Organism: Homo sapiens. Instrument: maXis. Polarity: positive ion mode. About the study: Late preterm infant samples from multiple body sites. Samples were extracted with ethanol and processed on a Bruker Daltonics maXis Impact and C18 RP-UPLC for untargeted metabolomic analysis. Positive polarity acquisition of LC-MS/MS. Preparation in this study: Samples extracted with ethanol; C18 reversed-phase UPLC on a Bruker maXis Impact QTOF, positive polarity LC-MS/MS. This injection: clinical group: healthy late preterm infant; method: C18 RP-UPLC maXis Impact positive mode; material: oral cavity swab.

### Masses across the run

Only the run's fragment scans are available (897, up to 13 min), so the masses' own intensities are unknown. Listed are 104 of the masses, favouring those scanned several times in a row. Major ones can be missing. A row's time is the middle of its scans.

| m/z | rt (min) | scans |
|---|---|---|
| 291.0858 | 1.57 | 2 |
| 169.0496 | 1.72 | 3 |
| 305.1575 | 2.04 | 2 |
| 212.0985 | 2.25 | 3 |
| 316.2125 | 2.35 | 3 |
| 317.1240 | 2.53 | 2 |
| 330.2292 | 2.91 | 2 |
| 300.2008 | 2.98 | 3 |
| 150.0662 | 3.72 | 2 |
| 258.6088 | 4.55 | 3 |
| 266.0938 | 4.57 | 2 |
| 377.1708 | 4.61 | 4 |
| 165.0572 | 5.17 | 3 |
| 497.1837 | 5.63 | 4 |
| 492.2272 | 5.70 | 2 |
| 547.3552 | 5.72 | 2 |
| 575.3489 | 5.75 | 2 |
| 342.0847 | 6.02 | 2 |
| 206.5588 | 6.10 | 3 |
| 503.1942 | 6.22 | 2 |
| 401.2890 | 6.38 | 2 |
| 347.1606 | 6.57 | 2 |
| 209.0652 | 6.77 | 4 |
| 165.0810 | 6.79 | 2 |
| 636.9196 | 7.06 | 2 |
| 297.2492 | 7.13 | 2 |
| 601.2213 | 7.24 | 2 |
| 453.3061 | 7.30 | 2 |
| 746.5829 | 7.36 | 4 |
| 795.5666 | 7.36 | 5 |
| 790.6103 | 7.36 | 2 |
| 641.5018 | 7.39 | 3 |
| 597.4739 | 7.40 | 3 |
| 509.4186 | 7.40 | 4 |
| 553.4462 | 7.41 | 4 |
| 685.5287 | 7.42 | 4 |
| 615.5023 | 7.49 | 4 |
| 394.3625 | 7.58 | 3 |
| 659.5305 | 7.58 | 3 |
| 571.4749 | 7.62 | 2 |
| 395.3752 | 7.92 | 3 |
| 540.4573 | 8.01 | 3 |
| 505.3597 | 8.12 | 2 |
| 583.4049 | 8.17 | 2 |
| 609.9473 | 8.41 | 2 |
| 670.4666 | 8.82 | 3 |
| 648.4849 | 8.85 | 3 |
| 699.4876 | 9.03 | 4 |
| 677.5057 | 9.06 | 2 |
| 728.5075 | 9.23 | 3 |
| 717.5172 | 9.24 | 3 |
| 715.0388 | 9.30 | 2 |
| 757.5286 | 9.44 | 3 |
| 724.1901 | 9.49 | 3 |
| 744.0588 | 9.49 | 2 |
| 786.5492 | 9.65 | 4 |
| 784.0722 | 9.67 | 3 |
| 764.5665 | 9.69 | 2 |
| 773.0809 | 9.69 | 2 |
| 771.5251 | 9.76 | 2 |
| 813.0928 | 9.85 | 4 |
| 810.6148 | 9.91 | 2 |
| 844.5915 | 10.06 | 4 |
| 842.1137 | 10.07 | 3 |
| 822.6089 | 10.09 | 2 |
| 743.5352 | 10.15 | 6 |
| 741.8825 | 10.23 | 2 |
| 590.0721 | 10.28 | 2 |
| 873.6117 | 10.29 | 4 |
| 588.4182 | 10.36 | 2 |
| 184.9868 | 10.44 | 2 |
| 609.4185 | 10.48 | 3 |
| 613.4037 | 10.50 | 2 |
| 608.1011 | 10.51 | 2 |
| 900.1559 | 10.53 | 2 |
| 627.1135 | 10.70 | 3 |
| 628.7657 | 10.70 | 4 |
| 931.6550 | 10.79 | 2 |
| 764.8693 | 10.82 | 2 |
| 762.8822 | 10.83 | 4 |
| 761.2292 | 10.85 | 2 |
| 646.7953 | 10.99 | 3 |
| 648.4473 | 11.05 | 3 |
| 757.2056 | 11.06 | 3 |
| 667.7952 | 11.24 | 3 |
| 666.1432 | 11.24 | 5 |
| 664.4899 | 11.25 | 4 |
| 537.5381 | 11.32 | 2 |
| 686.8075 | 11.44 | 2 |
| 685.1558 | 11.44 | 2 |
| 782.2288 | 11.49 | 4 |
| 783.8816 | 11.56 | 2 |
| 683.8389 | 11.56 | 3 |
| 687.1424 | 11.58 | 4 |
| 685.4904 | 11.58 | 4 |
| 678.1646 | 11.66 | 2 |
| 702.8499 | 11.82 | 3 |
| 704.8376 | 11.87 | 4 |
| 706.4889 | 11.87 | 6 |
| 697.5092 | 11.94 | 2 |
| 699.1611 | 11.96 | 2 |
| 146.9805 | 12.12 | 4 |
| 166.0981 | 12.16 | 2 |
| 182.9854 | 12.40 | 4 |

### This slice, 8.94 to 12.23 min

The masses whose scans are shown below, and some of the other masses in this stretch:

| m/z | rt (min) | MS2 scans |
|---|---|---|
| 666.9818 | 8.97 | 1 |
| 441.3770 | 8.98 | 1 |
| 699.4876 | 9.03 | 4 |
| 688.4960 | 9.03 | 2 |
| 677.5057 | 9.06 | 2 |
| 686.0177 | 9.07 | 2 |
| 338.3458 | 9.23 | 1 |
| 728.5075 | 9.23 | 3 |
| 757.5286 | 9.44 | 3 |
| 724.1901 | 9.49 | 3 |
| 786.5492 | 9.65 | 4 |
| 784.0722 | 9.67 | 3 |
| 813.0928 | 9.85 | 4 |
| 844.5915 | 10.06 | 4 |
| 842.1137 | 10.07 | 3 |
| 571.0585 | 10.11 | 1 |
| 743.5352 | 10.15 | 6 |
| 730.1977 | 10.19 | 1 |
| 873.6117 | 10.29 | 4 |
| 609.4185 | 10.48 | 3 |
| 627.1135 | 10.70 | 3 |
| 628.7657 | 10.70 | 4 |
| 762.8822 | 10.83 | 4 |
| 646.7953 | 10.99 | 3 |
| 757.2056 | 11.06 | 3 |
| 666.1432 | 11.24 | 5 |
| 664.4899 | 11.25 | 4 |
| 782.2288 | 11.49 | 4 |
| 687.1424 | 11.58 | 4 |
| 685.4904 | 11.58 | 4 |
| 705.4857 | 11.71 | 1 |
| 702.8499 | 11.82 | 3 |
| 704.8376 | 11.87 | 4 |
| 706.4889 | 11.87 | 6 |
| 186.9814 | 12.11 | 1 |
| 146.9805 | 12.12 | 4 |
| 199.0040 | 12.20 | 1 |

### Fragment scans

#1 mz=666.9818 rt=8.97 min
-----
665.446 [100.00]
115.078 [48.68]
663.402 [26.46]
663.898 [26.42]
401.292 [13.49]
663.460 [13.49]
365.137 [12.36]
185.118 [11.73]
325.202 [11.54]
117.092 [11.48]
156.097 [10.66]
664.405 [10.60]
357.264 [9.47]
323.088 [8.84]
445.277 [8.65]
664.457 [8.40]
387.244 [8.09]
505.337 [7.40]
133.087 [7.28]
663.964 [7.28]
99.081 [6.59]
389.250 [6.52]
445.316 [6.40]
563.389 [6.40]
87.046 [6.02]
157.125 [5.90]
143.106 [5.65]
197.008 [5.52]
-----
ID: Fragments with one fitting formula: 157.125 C9H17O2+, 87.046 C4H7O2+.

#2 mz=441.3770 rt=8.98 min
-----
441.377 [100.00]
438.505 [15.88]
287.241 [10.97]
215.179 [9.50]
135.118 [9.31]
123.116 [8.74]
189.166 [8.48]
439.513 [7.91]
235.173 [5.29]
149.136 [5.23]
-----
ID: Composition C30H49O2+; not identified further. Confidence 1.00. Class: Prenol lipids.
Assigned peaks: 441.377: C30H49O2+ (precursor); 287.241: C20H31O+ loss of C10H18O; 215.179: C16H23+; 189.166: C14H21+; 135.118: C10H15+; 123.116: C9H15+

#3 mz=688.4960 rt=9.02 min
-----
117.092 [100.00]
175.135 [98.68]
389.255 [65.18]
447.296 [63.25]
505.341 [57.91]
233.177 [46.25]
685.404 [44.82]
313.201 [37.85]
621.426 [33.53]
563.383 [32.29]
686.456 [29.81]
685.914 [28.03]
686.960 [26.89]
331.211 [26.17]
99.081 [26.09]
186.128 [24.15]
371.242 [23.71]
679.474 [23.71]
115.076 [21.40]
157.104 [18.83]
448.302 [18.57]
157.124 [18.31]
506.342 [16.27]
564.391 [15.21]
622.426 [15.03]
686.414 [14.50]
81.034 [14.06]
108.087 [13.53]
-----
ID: Best ion formula, uncertain: C37H70NO10+. This ion alone may not settle the call. Confidence 0.71.
Assigned peaks: 622.426: C35H60NO8+; 563.383: C29H55O10+ loss of C8H15N; 505.341: C26H49O9+ loss of C11H21NO; 447.296: C23H43O8+; 389.255: C20H37O7+; 331.211: C17H31O6+; 313.201: C17H29O5+; 233.177: C12H25O4+; 186.128: C13H16N+; 175.135: C9H19O3+; 157.124: C9H17O2+; 117.092: C6H13O2+; 115.076: C6H11O2+; 99.081: C6H11O+; 81.034: C5H5O+

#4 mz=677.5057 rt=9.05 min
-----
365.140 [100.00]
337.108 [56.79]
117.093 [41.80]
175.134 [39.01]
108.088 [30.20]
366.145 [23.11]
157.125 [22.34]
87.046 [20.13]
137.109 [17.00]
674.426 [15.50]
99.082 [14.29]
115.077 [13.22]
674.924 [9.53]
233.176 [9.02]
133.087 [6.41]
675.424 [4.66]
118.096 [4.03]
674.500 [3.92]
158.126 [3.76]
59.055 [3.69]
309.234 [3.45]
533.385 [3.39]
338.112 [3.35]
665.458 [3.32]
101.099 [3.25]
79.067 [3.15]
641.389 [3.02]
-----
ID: Best ion formula, uncertain: C37H70N2NaO7+. This scan alone may not settle the call.

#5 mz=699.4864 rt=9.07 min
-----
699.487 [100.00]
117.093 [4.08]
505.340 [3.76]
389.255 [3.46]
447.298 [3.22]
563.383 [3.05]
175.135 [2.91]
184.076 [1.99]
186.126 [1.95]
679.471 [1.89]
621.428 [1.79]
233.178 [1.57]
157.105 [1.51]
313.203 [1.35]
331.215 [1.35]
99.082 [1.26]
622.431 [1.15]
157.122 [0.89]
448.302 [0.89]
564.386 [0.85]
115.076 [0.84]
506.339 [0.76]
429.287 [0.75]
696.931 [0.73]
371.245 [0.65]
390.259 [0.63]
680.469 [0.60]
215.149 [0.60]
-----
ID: Fragments with one fitting formula: 99.082 C6H11O+.

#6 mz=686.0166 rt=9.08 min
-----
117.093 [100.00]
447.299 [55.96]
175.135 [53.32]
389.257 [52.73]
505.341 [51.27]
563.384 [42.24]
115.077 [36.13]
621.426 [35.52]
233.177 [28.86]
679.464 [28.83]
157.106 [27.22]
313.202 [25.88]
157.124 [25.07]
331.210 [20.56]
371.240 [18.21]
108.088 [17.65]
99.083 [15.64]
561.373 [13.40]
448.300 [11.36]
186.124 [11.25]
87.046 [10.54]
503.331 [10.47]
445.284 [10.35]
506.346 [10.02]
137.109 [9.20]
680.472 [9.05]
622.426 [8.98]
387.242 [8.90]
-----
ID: Fragments with one fitting formula: 137.109 C8H13N2+, 117.093 C6H13O2+, 87.046 C4H7O2+.

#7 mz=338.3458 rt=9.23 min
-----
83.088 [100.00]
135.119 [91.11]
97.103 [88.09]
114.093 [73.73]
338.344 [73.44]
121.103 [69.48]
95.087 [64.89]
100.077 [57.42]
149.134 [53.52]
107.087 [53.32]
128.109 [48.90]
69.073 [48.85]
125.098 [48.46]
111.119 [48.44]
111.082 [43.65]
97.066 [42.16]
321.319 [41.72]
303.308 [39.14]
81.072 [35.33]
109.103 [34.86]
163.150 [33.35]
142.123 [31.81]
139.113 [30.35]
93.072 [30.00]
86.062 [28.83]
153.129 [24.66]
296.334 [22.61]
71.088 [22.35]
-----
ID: A weak lead: FA 22:1 amide, C22H43NO, [M+H]+. Confidence 0.98.
Assigned peaks: 338.344: C22H44NO+ (precursor); 321.319: C22H41O+ loss of NH3; 303.308: C22H39+ loss of H2O + NH3; 296.334: C20H42N+ loss of C2H2O; 163.150: C12H19+; 153.129: C10H17O+ loss of C12H27N; 149.134: C11H17+; 142.123: C8H16NO+ loss of C14H28; 139.113: C9H15O+ loss of C13H29N; 135.119: C10H15+; 128.109: C7H14NO+; 125.098: C8H13O+; 121.103: C9H13+; 114.093: C6H12NO+; 111.119: C8H15+; 111.082: C7H11O+; 109.103: C8H13+; 107.087: C8H11+; 100.077: C5H10NO+; 97.103: C7H13+; 97.066: C6H9O+; 95.087: C7H11+; 93.072: C7H9+; 83.088: C6H11+; 81.072: C6H9+

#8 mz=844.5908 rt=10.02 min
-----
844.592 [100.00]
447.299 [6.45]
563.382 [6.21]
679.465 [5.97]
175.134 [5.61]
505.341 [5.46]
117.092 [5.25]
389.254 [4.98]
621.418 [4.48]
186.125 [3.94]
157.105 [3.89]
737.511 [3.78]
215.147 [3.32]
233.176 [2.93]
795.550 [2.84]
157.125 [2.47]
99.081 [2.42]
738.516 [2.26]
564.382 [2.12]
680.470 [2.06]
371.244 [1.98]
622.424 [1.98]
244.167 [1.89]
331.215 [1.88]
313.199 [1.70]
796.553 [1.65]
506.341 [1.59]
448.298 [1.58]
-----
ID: Fragments with one fitting formula: 157.125 C9H17O2+.

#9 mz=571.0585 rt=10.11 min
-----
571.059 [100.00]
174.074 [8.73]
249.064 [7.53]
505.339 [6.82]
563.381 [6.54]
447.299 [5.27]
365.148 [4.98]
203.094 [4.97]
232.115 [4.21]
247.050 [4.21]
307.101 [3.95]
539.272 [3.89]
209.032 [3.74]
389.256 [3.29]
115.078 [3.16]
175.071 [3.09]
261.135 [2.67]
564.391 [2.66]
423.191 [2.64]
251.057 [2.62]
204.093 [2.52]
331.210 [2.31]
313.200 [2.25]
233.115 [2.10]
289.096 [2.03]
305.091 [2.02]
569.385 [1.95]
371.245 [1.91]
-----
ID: Fragments with one fitting formula: 115.078 C6H11O2+.

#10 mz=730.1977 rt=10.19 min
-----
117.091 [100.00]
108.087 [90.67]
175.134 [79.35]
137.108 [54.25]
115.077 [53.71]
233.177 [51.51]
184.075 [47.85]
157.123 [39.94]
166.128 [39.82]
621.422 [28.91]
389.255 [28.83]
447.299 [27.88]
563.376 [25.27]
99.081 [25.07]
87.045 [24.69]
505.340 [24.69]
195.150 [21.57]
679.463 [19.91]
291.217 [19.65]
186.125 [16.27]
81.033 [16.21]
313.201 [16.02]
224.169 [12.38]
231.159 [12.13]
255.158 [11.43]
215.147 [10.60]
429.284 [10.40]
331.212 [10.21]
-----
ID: Fragments with one fitting formula: 137.108 C8H13N2+, 87.045 C4H7O2+.

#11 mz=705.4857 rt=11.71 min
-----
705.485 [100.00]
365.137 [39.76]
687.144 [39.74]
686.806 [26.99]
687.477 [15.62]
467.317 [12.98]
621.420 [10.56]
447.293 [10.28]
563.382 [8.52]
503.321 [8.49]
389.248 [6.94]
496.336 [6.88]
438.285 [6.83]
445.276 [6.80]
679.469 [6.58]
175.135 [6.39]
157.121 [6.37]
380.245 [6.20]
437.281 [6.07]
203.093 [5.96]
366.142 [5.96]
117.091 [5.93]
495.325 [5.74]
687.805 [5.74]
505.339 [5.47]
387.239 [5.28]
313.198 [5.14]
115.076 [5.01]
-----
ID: Neutral losses: H2O to 687.477.

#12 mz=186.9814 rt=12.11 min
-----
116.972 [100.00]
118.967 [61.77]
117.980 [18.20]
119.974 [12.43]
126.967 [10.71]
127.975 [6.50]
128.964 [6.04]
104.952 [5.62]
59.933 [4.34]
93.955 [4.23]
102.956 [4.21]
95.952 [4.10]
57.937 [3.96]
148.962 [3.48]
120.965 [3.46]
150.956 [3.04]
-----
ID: Reads as inorganic or metal-containing ion. Confidence 0.80.

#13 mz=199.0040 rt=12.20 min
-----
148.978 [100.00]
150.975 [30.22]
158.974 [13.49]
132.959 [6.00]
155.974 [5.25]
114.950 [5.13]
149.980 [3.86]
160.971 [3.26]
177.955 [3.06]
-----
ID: Reads as inorganic or metal-containing ion. Confidence 0.80.

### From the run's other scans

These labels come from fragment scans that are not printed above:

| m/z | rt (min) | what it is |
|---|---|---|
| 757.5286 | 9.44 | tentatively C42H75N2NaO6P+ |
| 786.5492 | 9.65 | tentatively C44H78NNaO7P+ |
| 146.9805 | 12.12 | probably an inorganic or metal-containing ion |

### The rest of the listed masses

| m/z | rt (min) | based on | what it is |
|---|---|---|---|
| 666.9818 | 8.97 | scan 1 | unknown |
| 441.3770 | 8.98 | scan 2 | C30H49O2+ |
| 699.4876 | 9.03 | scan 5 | unknown |
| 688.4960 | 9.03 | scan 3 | tentatively C37H70NO10+ |
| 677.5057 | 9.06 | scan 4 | tentatively C37H70N2NaO7+ |
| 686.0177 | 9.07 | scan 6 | unknown |
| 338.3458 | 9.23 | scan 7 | tentatively FA 22:1 amide, C22H43NO [M+H]+, usually a lab contaminant |
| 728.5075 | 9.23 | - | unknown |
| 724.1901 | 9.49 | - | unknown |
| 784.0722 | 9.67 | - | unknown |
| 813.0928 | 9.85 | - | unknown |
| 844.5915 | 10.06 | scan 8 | unknown |
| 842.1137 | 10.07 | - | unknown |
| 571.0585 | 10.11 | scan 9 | unknown |
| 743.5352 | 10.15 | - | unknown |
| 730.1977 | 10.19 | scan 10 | unknown |
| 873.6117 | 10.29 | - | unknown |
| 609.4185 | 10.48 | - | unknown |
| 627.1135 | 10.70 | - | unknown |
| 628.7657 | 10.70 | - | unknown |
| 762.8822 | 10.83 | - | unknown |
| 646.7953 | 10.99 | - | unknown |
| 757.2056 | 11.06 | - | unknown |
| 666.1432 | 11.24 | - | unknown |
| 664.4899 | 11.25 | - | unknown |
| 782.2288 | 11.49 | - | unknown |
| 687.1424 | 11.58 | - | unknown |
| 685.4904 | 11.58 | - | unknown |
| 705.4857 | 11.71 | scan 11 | unknown |
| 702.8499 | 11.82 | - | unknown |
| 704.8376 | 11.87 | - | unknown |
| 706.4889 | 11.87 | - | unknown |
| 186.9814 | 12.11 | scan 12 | probably an inorganic or metal-containing ion |
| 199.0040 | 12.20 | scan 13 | probably an inorganic or metal-containing ion |